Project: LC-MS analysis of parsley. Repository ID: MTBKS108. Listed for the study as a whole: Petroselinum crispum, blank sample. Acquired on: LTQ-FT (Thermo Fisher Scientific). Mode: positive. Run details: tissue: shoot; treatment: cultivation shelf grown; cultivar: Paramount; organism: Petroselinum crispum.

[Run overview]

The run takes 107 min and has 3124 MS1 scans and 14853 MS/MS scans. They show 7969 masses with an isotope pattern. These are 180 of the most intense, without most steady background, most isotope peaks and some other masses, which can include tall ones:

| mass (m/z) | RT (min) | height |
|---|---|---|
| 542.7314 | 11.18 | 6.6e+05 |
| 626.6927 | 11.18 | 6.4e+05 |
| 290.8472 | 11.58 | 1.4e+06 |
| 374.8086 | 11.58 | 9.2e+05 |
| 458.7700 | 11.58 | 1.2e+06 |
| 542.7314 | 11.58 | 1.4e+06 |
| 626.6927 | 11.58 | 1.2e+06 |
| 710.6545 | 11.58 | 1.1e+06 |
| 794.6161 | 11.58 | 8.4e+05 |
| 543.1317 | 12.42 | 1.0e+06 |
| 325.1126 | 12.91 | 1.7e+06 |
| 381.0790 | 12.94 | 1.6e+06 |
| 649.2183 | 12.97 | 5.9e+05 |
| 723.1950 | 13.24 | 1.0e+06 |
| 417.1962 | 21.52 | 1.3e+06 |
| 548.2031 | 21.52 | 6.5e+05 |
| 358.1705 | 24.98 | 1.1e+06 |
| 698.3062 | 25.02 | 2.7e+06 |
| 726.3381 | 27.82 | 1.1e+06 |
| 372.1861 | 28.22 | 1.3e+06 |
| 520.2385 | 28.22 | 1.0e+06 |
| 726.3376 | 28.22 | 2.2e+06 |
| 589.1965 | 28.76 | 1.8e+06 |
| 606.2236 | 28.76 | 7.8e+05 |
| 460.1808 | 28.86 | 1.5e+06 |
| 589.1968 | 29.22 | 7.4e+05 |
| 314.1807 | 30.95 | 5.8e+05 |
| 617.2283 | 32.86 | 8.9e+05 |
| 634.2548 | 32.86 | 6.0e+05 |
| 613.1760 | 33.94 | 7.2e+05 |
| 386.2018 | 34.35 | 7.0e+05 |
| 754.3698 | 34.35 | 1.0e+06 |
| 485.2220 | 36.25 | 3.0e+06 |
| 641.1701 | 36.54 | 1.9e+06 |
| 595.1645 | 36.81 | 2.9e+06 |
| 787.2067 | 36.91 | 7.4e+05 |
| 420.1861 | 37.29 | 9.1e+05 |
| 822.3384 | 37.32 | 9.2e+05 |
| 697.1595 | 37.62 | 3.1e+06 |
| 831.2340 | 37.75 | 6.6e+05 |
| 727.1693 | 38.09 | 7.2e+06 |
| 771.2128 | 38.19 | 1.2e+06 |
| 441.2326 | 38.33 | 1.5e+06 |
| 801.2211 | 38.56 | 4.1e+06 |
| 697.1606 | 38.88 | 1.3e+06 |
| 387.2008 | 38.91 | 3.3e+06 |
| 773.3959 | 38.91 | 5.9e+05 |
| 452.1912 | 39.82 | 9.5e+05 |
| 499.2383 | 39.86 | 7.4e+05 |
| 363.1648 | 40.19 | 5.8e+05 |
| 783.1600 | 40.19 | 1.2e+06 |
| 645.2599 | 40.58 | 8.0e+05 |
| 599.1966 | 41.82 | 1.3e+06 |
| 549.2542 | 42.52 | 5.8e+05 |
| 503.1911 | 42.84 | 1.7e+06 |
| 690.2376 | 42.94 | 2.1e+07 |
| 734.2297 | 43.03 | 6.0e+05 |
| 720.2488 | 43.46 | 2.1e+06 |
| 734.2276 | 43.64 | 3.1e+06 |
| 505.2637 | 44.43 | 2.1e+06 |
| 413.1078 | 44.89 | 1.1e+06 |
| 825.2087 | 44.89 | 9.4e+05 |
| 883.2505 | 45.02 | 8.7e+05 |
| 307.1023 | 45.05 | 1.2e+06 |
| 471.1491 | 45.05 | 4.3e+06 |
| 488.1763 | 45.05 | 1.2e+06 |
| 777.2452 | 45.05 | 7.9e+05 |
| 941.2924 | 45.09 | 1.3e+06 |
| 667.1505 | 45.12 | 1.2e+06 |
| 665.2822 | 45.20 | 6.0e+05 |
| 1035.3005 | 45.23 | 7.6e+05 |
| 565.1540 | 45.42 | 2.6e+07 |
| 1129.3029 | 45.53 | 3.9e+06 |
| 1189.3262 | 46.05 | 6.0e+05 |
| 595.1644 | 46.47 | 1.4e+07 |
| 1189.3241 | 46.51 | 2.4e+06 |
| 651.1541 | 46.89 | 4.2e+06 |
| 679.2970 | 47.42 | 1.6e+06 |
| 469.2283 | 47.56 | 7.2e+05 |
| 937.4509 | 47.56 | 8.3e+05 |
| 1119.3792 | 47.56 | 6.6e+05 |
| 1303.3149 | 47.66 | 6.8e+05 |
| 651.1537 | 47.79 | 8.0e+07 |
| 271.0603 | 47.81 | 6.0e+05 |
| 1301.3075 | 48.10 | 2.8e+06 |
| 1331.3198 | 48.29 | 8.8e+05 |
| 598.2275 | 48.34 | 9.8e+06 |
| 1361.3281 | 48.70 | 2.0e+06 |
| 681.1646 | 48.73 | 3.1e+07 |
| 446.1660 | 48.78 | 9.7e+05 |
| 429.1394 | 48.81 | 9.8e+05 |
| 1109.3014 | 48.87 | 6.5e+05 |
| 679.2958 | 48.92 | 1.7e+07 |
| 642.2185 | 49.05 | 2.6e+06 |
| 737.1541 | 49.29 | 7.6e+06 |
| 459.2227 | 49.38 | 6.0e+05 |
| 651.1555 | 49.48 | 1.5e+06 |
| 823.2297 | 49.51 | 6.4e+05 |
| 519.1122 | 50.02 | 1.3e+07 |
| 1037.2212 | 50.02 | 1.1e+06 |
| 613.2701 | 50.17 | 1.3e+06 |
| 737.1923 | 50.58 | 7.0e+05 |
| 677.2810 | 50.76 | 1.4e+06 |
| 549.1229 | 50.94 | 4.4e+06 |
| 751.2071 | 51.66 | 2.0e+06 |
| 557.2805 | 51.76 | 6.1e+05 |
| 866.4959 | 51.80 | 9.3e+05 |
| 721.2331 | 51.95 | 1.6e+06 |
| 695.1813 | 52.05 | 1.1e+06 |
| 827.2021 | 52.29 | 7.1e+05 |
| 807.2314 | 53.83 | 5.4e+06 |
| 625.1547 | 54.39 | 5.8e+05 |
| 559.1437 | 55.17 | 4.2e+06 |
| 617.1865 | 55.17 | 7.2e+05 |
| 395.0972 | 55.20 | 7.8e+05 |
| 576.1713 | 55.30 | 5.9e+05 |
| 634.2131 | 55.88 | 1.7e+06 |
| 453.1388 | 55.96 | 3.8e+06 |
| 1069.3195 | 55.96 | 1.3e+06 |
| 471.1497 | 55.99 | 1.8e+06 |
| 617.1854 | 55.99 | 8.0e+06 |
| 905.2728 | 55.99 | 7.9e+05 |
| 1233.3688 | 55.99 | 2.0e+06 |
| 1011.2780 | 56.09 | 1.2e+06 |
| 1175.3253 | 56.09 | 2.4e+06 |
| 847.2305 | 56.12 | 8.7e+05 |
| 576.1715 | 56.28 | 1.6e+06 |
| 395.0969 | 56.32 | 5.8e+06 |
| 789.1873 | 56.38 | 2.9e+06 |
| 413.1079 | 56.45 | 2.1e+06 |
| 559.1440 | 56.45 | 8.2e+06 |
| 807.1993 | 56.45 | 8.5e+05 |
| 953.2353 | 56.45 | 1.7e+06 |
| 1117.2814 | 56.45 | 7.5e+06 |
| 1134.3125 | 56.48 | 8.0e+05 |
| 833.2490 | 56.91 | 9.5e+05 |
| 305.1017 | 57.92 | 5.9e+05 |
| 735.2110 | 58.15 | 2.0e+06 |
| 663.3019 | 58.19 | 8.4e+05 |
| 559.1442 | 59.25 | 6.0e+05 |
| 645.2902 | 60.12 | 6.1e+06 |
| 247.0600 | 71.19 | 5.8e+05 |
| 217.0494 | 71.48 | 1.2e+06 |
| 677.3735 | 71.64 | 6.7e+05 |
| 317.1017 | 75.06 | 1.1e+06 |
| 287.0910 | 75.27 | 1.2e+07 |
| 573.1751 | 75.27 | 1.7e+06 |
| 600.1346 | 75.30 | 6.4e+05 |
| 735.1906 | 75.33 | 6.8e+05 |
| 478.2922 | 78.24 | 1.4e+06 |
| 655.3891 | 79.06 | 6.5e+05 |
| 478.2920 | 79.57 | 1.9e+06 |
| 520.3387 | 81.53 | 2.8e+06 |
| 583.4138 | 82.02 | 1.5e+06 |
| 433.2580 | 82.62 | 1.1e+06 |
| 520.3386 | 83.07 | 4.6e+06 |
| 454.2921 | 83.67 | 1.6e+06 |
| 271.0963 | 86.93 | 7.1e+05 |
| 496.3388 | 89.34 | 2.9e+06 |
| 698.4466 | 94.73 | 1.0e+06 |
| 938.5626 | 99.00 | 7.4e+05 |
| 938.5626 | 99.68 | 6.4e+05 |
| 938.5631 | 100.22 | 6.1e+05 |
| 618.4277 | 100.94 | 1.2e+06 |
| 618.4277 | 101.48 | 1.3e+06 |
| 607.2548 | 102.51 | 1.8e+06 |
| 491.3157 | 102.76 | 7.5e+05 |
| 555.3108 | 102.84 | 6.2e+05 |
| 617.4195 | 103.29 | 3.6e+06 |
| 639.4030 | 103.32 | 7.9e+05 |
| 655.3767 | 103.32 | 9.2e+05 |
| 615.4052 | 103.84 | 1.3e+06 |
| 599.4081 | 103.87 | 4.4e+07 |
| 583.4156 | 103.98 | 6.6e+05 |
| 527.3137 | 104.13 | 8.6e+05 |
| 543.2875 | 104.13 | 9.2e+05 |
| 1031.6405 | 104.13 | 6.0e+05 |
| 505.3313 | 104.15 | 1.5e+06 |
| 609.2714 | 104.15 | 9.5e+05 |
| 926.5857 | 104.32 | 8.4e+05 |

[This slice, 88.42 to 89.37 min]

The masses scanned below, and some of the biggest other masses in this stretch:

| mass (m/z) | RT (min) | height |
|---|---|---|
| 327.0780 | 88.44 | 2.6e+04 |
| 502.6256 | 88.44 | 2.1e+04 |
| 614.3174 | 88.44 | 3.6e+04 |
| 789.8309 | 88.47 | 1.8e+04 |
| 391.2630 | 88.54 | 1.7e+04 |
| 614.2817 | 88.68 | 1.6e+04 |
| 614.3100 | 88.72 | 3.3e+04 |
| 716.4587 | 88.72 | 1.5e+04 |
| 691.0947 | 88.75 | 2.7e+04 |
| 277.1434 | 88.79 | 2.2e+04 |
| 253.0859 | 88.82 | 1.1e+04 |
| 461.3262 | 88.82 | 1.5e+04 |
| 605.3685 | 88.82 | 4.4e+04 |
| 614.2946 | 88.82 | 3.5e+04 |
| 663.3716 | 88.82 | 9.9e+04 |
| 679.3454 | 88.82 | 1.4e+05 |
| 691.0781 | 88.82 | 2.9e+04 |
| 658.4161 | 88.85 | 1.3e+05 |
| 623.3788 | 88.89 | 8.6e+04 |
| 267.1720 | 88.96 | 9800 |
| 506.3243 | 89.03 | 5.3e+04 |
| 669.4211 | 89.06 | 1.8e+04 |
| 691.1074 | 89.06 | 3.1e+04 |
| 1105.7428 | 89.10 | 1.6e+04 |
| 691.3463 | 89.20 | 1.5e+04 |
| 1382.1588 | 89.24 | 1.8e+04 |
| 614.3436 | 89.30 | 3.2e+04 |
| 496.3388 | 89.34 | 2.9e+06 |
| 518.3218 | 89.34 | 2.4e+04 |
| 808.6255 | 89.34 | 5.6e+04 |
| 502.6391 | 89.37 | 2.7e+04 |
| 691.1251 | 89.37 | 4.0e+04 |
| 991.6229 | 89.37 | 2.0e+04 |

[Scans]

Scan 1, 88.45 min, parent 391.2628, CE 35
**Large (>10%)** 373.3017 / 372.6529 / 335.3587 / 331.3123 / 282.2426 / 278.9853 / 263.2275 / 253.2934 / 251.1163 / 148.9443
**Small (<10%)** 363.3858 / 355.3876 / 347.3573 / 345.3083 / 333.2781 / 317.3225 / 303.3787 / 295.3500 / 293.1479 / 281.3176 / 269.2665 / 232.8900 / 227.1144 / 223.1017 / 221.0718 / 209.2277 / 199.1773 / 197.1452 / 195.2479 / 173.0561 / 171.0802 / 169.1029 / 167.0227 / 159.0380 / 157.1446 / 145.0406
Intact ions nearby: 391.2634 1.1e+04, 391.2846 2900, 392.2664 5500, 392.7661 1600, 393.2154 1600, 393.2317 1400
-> Small ions: 173.0561 C6H9N2O4+, 157.1446 C7H17N4+.

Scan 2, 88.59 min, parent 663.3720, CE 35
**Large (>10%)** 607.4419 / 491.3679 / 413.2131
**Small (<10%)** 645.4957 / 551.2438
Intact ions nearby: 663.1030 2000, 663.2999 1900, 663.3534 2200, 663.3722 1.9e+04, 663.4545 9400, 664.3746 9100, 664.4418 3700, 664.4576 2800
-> Candidate ion formulas, none certain: C40H55O6S+ 0.17.

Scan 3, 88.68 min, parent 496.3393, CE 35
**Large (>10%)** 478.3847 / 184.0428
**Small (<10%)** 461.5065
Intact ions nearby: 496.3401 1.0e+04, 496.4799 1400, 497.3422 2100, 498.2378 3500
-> Best ion formula, uncertain: C24H51NO7P+. This scan alone may not settle the call. Much of the strong signal is not assigned to this ion.

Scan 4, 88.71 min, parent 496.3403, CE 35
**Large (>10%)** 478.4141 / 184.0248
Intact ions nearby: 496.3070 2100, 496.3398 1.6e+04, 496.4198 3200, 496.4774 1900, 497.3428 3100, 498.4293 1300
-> Best ion formula, uncertain: C24H51NO7P+. This scan alone may not settle the call. Much of the strong signal is not assigned to this ion.

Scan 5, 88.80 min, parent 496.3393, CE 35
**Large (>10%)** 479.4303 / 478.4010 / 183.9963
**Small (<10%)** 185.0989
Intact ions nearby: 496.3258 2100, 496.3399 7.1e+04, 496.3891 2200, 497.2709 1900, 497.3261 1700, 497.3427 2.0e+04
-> Best ion formula, uncertain: C24H51NO7P+. Much of the strong signal is not assigned to this ion.

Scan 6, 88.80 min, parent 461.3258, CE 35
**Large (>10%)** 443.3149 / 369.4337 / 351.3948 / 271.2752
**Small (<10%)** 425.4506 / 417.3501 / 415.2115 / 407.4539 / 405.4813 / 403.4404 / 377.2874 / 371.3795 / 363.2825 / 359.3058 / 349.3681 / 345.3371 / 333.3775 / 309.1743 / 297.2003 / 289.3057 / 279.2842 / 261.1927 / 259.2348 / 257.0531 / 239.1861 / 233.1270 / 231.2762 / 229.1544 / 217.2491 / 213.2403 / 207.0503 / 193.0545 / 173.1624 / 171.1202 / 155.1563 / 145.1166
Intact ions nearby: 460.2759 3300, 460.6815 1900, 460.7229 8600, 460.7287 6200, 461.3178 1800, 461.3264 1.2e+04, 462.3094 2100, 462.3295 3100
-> Best ion formula, uncertain: C28H45O5+. The spectrum may be mixed.
Peaks: 443.3149 C28H43O4+ (H2O lost)

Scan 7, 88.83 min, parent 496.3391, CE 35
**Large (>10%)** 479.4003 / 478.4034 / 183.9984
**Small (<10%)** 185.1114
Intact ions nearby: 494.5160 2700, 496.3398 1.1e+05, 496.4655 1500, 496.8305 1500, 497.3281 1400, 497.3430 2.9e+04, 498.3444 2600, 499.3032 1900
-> Best ion formula, uncertain: C24H51NO7P+. This scan alone may not settle the call. Much of the strong signal is not assigned to this ion.

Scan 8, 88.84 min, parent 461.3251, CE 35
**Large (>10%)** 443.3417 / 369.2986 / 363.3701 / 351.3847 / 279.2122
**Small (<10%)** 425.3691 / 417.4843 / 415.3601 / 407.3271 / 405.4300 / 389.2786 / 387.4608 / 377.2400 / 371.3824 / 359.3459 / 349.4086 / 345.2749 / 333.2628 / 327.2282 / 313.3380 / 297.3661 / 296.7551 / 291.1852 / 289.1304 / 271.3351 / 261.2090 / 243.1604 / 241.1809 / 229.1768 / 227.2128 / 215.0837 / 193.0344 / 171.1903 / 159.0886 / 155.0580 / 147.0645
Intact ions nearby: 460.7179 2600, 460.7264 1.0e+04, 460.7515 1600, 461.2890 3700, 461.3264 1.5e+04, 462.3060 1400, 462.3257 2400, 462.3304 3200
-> Best ion formula, uncertain: C28H45O5+. This scan alone may not settle the call. Much of the strong signal is not assigned to this ion. The spectrum may be mixed.

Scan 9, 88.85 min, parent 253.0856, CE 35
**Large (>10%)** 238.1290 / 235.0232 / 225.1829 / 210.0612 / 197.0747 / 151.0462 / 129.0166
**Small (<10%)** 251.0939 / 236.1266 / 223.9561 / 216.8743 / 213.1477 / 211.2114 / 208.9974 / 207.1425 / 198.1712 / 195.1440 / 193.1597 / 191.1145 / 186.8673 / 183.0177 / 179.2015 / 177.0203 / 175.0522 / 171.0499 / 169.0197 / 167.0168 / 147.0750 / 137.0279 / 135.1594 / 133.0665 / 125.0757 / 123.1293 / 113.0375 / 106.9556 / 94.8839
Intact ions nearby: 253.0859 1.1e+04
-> Best ion formula, uncertain: C16H13O3+. Another ion of the same compound would help confirm this. Much of the strong signal is not assigned to this ion.

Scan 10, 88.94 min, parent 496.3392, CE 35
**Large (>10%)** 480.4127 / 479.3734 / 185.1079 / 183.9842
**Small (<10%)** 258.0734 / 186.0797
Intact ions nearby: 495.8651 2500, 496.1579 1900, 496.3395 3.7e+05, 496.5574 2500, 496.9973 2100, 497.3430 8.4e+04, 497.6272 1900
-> Composition C24H51NO7P+; not identified further. Much of the strong signal is not assigned to this ion.

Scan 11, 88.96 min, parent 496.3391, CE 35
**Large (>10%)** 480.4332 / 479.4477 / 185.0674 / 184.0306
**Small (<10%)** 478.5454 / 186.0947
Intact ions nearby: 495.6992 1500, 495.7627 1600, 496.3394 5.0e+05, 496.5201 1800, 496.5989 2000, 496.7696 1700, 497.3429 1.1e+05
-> Best ion formula, uncertain: C24H51NO7P+. This scan alone may not settle the call. Much of the strong signal is not assigned to this ion.

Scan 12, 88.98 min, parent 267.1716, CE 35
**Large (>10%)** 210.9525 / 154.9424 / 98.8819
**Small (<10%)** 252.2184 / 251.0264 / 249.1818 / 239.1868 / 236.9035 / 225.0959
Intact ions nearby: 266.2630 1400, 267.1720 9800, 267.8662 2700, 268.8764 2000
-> Best ion formula, uncertain: C12H28O4P+. Much of the strong signal is not assigned to this ion.

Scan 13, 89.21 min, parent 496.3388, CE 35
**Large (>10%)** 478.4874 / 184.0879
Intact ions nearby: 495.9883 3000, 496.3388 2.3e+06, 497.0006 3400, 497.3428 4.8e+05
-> Best ion formula, uncertain: C24H51NO7P+. This scan alone may not settle the call. Much of the strong signal is not assigned to this ion.

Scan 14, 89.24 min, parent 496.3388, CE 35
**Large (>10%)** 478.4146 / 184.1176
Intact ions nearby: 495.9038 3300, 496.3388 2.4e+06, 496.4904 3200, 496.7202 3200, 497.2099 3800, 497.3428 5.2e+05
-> Best ion formula, uncertain: C24H51NO7P+. This scan alone may not settle the call. Much of the strong signal is not assigned to this ion.

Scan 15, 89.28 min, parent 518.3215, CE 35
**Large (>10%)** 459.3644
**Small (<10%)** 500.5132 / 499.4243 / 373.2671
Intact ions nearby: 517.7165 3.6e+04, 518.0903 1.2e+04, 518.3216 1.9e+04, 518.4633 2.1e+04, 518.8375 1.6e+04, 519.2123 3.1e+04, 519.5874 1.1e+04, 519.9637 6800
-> Best ion formula, uncertain: C24H50NNaO7P+. Another ion of the same compound would help confirm this. Much of the strong signal is not assigned to this ion. The spectrum may be mixed.

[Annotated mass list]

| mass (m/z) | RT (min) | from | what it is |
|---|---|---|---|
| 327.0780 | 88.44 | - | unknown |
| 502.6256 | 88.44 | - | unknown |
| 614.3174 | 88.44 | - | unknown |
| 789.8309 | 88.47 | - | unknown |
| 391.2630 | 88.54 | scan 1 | unknown |
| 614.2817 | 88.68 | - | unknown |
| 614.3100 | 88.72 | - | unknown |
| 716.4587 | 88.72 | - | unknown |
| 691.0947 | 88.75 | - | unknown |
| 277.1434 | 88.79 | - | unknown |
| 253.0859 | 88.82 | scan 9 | tentatively C16H13O3+ (the spectrum may be mixed) |
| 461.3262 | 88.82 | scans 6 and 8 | tentatively C28H45O5+ (the spectrum may be mixed) |
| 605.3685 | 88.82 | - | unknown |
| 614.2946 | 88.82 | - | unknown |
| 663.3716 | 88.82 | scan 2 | unknown |
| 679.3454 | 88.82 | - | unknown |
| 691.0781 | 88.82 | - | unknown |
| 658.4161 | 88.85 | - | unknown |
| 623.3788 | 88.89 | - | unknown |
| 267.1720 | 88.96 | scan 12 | tentatively C12H28O4P+ (the spectrum may be mixed) |
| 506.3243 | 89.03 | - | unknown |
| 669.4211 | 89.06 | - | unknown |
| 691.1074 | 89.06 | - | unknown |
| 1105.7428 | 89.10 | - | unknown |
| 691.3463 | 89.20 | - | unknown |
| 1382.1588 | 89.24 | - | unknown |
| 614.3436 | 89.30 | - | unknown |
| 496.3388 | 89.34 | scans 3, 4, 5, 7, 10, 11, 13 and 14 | tentatively C24H51NO7P+ (the spectrum may be mixed) |
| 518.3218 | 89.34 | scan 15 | tentatively C24H50NNaO7P+ (the spectrum may be mixed) |
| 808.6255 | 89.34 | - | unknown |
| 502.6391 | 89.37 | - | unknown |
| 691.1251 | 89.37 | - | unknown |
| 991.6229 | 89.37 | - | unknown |